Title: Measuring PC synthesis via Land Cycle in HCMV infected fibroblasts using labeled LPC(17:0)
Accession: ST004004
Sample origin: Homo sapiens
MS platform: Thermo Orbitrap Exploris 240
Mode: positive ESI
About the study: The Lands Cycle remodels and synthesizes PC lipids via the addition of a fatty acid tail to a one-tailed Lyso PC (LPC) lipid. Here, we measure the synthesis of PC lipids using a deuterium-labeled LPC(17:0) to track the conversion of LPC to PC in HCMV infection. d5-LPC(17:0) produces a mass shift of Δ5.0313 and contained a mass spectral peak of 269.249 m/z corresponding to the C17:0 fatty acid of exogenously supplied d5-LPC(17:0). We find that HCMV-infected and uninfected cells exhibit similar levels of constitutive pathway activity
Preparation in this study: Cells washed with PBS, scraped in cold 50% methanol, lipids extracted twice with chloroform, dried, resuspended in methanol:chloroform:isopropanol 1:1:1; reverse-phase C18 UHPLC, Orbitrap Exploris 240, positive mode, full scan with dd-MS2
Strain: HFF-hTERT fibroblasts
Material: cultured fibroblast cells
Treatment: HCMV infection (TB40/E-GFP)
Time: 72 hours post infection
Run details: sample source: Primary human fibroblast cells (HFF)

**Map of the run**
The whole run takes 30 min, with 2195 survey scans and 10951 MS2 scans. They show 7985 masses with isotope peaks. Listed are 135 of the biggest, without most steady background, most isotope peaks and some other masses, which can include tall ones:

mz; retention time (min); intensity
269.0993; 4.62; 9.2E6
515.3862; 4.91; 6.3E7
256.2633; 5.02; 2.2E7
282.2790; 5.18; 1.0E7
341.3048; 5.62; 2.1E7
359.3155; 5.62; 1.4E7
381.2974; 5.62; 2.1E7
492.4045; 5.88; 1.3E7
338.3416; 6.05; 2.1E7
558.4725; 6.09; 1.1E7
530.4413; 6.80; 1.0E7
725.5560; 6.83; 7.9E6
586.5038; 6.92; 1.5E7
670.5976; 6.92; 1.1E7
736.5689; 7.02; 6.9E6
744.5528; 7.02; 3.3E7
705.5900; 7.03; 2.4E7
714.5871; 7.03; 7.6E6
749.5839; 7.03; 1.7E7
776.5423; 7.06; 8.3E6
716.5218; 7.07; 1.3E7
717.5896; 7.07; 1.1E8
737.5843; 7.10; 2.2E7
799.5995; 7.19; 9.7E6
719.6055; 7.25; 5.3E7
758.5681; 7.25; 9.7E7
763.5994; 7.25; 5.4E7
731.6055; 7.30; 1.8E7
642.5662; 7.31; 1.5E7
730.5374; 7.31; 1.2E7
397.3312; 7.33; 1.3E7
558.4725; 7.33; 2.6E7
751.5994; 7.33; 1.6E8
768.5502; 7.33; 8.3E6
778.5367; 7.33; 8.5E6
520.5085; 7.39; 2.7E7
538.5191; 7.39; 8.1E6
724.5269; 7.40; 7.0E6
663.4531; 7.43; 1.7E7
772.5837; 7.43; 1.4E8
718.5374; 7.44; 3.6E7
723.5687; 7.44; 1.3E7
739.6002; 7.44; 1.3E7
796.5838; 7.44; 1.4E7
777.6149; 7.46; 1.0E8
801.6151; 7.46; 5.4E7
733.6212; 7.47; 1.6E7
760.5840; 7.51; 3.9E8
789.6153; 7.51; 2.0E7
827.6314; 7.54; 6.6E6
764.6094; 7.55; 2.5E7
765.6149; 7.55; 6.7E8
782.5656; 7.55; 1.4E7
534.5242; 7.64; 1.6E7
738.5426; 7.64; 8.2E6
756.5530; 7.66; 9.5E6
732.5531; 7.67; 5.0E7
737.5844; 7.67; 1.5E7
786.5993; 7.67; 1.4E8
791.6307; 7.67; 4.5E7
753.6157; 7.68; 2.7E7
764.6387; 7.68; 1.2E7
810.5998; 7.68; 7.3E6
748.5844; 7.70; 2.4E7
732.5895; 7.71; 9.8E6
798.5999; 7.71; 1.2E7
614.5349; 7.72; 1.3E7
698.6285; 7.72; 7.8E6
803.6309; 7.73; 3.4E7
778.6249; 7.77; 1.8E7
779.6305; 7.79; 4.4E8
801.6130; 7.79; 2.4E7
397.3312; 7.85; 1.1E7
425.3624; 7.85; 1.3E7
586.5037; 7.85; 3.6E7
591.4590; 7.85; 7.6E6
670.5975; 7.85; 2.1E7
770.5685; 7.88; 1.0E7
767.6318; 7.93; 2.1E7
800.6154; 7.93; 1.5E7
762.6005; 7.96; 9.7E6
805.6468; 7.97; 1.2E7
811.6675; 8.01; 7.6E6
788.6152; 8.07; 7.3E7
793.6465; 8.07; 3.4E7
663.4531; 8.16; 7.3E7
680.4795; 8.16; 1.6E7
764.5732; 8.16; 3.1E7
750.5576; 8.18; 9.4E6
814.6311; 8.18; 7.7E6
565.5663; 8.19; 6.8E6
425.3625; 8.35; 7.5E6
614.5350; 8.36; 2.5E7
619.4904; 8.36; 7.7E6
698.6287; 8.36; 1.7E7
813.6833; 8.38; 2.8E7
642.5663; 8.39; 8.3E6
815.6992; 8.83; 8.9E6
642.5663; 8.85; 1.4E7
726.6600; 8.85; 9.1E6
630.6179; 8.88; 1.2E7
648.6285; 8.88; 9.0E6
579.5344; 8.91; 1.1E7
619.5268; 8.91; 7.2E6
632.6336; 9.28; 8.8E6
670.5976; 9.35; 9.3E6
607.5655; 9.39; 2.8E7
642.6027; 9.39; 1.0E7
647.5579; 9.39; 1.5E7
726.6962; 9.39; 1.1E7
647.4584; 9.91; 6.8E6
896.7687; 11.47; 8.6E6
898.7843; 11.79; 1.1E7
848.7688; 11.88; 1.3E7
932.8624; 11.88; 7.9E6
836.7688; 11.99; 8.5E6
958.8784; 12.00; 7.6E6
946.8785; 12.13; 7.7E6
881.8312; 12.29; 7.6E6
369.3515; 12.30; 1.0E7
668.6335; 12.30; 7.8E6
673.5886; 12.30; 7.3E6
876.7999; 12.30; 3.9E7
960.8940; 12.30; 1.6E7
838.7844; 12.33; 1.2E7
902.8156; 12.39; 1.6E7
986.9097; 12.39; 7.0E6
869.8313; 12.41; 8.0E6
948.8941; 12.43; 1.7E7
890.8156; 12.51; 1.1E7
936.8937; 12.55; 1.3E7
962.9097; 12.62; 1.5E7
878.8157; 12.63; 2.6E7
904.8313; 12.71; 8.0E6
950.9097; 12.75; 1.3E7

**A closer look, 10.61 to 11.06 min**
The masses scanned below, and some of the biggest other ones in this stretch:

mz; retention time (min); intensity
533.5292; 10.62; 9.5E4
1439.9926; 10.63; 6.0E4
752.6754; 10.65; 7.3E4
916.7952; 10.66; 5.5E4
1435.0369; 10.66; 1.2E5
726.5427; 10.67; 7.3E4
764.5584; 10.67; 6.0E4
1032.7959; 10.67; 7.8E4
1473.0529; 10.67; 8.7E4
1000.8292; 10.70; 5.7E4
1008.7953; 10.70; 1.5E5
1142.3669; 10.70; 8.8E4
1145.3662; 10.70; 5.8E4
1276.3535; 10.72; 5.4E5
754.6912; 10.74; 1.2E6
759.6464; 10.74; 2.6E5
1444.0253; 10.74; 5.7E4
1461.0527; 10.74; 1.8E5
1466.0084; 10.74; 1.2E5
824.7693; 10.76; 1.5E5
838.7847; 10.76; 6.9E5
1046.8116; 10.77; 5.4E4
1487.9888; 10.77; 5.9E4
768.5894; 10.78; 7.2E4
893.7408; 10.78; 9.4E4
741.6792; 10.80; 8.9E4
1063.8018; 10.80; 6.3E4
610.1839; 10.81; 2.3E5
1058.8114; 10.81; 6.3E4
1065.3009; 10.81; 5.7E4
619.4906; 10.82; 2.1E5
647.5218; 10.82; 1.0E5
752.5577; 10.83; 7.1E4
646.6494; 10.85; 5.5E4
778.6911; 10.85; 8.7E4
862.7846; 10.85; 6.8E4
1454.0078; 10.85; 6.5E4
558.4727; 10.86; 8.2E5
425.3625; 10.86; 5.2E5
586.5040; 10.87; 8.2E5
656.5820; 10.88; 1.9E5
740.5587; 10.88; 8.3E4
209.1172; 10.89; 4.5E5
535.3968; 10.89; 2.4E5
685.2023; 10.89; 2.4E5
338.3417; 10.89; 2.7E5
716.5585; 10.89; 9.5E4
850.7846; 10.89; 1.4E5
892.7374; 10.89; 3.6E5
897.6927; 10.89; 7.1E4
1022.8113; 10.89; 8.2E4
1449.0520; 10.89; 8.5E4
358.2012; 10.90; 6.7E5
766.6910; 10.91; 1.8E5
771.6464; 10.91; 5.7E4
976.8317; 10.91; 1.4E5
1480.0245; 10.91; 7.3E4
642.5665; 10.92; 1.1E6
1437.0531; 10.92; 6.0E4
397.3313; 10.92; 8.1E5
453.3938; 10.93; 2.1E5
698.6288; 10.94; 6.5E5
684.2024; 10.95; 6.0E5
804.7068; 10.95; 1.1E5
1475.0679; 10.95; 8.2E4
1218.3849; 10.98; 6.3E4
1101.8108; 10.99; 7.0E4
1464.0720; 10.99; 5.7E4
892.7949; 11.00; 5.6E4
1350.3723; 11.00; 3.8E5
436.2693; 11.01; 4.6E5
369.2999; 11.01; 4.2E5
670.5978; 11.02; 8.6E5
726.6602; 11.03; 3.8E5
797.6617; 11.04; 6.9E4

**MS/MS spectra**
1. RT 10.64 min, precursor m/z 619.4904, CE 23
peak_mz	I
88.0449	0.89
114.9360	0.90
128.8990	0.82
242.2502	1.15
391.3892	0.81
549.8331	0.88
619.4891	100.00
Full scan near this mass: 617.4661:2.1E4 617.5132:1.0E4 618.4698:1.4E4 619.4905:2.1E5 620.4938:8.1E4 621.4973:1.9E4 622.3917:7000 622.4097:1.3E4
Tentative composition C36H68NaO6+.

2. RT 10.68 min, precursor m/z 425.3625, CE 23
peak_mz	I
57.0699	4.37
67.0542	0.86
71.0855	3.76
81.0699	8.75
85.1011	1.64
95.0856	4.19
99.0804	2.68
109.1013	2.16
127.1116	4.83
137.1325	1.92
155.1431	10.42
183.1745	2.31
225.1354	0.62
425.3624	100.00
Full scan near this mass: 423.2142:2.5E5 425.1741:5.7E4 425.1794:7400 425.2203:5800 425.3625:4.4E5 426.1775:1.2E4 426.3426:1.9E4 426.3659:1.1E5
The ion is C26H49O4+. Possibly formed in the source. Confidence 1.00.

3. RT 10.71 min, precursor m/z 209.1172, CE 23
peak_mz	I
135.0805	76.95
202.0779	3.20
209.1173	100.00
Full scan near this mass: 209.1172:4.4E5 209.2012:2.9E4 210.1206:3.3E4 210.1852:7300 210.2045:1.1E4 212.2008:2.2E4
Likely formula C12H16O3 ([M+H]+, ion C12H17O3+). Confidence 0.80.

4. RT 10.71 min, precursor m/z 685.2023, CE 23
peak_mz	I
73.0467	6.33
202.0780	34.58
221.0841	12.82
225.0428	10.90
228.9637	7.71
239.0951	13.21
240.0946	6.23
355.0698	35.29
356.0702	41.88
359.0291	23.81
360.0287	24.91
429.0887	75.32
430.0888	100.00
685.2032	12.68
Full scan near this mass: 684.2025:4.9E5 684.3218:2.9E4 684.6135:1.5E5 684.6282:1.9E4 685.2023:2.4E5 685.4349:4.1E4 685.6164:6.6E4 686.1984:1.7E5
Reads as siloxane background ion. Confidence 0.95. The spectrum may be mixed.

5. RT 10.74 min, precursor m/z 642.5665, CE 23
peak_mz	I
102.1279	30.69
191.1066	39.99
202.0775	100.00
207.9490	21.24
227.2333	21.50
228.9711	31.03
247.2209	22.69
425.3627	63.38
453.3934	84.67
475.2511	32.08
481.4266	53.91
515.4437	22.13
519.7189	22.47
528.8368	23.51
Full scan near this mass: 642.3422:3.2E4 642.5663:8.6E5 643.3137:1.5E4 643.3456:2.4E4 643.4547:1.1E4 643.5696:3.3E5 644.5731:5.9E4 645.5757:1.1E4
The ion is C38H76NO6+.

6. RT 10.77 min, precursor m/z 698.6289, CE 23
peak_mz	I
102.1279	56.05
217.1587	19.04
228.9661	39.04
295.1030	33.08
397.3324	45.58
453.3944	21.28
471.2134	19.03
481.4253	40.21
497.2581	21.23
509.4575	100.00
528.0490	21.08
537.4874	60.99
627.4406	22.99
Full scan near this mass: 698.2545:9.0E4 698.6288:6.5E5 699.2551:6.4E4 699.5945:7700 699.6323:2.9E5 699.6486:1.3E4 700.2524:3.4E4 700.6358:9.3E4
Fragment formulas: 537.4874 C34H65O4+, 509.4575 C32H61O4+. The ion is C42H84NO6+. Confidence 0.99.

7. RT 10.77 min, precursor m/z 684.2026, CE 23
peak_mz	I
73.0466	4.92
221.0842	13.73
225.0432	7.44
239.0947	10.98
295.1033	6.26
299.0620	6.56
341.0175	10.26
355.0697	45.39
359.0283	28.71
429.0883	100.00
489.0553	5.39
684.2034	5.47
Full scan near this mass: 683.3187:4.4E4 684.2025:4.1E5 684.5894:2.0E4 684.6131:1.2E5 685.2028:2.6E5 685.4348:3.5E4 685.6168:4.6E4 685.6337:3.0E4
Reads as siloxane background ion. Confidence 0.95.

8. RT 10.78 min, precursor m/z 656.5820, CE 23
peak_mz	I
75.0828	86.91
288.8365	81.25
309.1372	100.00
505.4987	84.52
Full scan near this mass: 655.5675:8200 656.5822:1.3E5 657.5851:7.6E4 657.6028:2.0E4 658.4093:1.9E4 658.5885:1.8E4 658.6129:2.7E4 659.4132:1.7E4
Tentative composition C39H78NO6+.

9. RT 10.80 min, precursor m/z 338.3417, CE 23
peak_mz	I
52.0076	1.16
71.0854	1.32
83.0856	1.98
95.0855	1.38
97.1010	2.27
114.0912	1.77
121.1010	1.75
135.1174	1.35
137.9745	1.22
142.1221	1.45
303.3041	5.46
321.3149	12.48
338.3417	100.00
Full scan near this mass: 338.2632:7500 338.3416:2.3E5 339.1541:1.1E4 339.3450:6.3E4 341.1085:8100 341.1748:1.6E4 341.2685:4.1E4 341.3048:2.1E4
Neutral losses: NH3 to 321.3149, H2O + NH3 to 303.3041. Assigned product ions: 321.3149 C22H41O+, 303.3041 C22H39+, 97.1010 C7H13+, 83.0856 C6H11+. A weak lead: FA 22:1 amide, C22H43NO, [M+H]+. Confidence 0.67.

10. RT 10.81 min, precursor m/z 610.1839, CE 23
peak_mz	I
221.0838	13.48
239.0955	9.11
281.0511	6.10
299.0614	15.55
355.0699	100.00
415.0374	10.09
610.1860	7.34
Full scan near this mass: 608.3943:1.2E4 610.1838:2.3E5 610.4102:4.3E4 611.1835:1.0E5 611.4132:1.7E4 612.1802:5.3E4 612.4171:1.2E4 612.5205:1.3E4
Reads as siloxane background ion. Confidence 0.95.

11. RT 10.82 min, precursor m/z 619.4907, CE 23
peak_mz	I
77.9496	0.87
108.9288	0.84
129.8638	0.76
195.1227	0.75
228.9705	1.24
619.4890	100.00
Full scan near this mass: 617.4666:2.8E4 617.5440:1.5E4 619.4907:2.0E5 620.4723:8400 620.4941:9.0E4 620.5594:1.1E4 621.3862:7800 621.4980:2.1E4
The ion is C36H68NaO6+. Another ion of the same compound would help confirm this.

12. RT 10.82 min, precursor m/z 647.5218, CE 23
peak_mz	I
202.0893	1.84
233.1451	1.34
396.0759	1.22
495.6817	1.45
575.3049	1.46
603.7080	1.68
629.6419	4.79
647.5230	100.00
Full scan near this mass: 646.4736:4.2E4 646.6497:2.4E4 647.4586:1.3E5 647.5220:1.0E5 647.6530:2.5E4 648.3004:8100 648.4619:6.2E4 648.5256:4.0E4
The ion is C38H72NaO6+. Another ion of the same compound would help confirm this. The spectrum may be mixed.

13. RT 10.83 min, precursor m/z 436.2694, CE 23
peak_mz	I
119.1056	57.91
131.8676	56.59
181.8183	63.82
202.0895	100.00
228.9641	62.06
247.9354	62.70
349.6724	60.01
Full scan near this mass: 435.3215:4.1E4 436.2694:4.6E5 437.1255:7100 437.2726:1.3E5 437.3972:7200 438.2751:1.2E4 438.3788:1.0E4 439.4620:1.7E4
Tentative composition C24H38NO6+. A better scan would help confirm this. Much of the strong signal is not assigned to this ion.

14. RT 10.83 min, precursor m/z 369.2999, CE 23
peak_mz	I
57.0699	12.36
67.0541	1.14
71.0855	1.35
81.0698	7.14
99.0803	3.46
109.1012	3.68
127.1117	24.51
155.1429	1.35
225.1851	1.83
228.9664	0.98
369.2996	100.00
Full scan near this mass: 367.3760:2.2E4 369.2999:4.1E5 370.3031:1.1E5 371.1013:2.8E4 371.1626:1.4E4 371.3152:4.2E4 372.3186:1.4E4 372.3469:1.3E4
The ion is C22H41O4+. Confidence 1.00. Class: Fatty Acyls. Possibly formed in the source.

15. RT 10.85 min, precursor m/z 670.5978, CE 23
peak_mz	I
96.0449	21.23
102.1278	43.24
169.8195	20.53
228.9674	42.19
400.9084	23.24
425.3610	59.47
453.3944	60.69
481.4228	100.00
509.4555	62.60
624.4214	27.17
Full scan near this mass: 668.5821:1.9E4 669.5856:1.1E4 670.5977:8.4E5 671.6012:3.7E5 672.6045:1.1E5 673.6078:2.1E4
Fragments: 509.4555 C32H61O4+, 453.3944 C28H53O4+. The ion is C40H80NO6+.

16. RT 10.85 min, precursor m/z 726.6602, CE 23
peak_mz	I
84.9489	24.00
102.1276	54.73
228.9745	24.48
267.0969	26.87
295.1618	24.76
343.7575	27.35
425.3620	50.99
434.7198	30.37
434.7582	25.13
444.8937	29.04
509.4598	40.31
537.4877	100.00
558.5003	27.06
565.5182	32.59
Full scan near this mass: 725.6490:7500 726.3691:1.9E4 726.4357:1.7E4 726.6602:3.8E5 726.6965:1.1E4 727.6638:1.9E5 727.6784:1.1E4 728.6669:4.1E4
Fragments: 565.5182 C36H69O4+, 537.4877 C34H65O4+, 425.3620 C26H49O4+. The ion is C44H88NO6+.

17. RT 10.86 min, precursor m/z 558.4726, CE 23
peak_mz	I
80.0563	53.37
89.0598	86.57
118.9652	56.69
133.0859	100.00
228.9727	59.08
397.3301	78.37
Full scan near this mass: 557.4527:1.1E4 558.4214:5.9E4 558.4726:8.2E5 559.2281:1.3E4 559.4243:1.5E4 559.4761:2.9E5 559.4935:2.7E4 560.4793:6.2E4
Tentative composition C32H64NO6+.

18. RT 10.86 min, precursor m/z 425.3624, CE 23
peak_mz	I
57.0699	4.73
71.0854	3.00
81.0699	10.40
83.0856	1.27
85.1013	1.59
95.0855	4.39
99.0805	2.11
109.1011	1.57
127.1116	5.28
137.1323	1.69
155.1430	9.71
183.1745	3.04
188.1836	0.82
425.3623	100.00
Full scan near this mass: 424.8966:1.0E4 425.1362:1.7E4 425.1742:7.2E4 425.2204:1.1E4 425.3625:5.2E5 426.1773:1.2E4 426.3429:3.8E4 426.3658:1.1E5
The ion is C26H49O4+. Possibly formed in the source. Confidence 1.00.

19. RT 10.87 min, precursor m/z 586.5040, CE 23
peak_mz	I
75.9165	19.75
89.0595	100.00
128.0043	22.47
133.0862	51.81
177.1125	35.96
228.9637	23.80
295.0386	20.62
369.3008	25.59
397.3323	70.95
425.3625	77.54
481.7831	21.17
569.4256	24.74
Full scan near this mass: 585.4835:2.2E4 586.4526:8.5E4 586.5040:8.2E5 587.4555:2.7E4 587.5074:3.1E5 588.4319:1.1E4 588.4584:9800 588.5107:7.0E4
Assigned ions: 425.3625 C26H49O4+, 397.3323 C24H45O4+, 369.3008 C22H41O4+. Tentative composition C34H68NO6+.

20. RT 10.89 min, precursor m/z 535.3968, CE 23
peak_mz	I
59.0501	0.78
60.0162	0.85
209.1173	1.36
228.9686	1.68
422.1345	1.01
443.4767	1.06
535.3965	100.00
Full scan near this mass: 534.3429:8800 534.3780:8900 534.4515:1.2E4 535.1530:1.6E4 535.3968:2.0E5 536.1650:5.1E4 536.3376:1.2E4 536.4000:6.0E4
Tentative composition C30H56NaO6+. Another ion of the same compound would help confirm this.

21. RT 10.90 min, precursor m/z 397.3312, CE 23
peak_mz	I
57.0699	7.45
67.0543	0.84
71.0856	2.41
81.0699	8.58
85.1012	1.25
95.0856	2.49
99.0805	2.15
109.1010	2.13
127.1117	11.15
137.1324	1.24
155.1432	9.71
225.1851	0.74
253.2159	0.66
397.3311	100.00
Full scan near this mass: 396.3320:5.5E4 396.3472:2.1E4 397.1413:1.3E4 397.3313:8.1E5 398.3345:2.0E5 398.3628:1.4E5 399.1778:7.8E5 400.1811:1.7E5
The ion is C24H45O4+. Possibly formed in the source. Confidence 0.99.

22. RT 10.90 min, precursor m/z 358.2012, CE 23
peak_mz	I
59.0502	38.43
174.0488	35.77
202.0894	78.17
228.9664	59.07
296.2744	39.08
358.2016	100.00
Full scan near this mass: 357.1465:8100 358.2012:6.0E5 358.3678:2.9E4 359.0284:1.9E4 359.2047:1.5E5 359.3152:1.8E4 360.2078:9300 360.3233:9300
Tentative composition C21H28NO4+. A better scan would help confirm this.

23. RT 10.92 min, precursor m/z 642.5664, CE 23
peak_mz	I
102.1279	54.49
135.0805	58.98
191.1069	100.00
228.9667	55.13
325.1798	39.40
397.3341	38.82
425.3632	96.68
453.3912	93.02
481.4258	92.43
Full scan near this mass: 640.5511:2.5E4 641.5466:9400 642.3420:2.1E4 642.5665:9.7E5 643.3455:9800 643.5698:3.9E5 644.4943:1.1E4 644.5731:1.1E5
Peaks explained: 481.4258 C30H57O4+, 425.3632 C26H49O4+, 191.1069 C12H15O2+, 135.0805 C9H11O+. The ion is C38H76NO6+. Confidence 1.00. Class: Glycerolipids.

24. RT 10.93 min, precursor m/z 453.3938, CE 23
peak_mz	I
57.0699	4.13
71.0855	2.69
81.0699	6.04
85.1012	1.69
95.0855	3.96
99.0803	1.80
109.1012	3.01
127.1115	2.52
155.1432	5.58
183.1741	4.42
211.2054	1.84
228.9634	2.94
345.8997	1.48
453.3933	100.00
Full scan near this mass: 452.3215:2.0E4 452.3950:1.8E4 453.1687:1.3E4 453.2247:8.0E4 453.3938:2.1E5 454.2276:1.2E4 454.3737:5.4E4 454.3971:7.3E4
Assigned product ions: 183.1741 C12H23O+, 155.1432 C10H19O+, 81.0699 C6H9+. The ion is C28H53O4+. Possibly formed in the source. Confidence 0.94.

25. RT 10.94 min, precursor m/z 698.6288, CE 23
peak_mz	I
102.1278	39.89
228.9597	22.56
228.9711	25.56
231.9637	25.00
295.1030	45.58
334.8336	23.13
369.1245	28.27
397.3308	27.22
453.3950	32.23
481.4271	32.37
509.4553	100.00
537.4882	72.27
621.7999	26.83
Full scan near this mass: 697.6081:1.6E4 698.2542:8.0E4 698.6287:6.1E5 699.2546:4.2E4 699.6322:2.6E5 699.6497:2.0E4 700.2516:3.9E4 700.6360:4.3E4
The ion is C42H84NO6+. Confidence 1.00. Class: Glycerolipids.

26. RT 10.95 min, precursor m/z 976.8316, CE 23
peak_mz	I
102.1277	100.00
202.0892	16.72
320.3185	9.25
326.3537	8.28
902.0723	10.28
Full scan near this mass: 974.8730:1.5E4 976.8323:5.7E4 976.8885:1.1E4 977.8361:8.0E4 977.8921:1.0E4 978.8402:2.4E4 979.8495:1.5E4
The ion is C63H110NO6+. Confidence 0.93.

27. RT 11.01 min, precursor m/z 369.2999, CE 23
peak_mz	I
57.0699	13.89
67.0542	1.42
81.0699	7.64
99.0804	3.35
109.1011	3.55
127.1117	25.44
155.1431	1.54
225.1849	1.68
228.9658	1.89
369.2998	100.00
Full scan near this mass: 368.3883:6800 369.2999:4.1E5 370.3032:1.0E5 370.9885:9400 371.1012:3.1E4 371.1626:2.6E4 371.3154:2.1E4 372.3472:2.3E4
The ion is C22H41O4+. Confidence 1.00. Class: Fatty Acyls. Possibly formed in the source.

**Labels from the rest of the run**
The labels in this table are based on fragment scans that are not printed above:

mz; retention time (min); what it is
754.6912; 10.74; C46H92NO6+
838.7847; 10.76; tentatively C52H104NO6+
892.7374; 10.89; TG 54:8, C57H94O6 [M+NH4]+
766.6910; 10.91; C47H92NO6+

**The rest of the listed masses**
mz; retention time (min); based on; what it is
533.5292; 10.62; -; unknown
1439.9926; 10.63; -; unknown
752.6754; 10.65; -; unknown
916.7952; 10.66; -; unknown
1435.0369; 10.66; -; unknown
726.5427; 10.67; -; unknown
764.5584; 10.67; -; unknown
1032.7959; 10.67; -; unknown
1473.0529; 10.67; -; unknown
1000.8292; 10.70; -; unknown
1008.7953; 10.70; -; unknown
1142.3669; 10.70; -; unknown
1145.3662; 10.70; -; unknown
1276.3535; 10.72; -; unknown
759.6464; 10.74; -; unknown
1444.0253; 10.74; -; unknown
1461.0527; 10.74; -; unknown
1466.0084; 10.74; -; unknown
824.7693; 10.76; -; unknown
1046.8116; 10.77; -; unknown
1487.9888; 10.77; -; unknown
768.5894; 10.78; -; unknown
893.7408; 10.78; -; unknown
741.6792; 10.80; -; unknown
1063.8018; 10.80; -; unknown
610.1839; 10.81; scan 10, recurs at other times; probably a siloxane background ion (perhaps background, or a peak's tail)
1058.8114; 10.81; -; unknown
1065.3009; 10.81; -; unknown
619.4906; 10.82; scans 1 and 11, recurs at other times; tentatively C36H68NaO6+ (perhaps background, or a peak's tail)
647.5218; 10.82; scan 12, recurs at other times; probably C38H72NaO6+ (the spectrum may be mixed) (perhaps background, or a peak's tail)
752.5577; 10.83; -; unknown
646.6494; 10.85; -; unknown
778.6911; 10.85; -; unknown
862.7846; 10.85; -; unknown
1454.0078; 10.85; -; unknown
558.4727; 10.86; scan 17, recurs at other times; tentatively C32H64NO6+ (perhaps background, or a peak's tail)
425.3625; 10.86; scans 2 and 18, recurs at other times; C26H49O4+ (perhaps background, or a peak's tail)
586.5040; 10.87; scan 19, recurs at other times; tentatively C34H68NO6+ (perhaps background, or a peak's tail)
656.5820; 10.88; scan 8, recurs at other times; tentatively C39H78NO6+ (perhaps background, or a peak's tail)
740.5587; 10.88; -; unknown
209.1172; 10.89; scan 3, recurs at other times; probably C12H16O3 [M+H]+ (perhaps background, or a peak's tail)
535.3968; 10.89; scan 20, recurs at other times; tentatively C30H56NaO6+ (perhaps background, or a peak's tail)
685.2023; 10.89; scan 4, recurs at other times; probably a siloxane background ion (perhaps background, or a peak's tail)
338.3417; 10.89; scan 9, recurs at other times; tentatively FA 22:1 amide, C22H43NO [M+H]+, usually a lab contaminant (perhaps background, or a peak's tail)
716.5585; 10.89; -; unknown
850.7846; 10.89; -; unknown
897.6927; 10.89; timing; probably [M+Na]+ of the molecule that gives 892.7374 (TG 54:8)
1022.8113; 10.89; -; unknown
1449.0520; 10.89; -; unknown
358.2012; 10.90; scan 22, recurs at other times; tentatively C21H28NO4+ (perhaps background, or a peak's tail)
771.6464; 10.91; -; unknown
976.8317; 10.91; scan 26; C63H110NO6+
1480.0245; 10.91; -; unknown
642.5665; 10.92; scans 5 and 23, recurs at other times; probably C38H76NO6+ (perhaps background, or a peak's tail)
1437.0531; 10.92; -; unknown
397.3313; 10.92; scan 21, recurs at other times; C24H45O4+ (perhaps background, or a peak's tail)
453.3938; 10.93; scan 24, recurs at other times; C28H53O4+ (perhaps background, or a peak's tail)
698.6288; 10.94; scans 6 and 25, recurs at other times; C42H84NO6+ (perhaps background, or a peak's tail)
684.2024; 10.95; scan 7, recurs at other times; probably a siloxane background ion (perhaps background, or a peak's tail)
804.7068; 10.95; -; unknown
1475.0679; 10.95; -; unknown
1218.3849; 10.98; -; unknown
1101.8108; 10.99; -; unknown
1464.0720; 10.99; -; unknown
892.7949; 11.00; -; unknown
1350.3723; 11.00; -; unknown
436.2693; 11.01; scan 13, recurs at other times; tentatively C24H38NO6+ (the spectrum may be mixed) (perhaps background, or a peak's tail)
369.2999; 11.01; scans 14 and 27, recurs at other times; C22H41O4+ (perhaps background, or a peak's tail)
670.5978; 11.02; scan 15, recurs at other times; probably C40H80NO6+ (perhaps background, or a peak's tail)
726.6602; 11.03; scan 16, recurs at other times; probably C44H88NO6+ (perhaps background, or a peak's tail)
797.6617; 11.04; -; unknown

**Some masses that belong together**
- At 10.89 min, 2 masses probably come from one molecule, TG 54:8 (C57H94O6): 892.7374 [M+NH4]+ and 897.6927 [M+Na]+.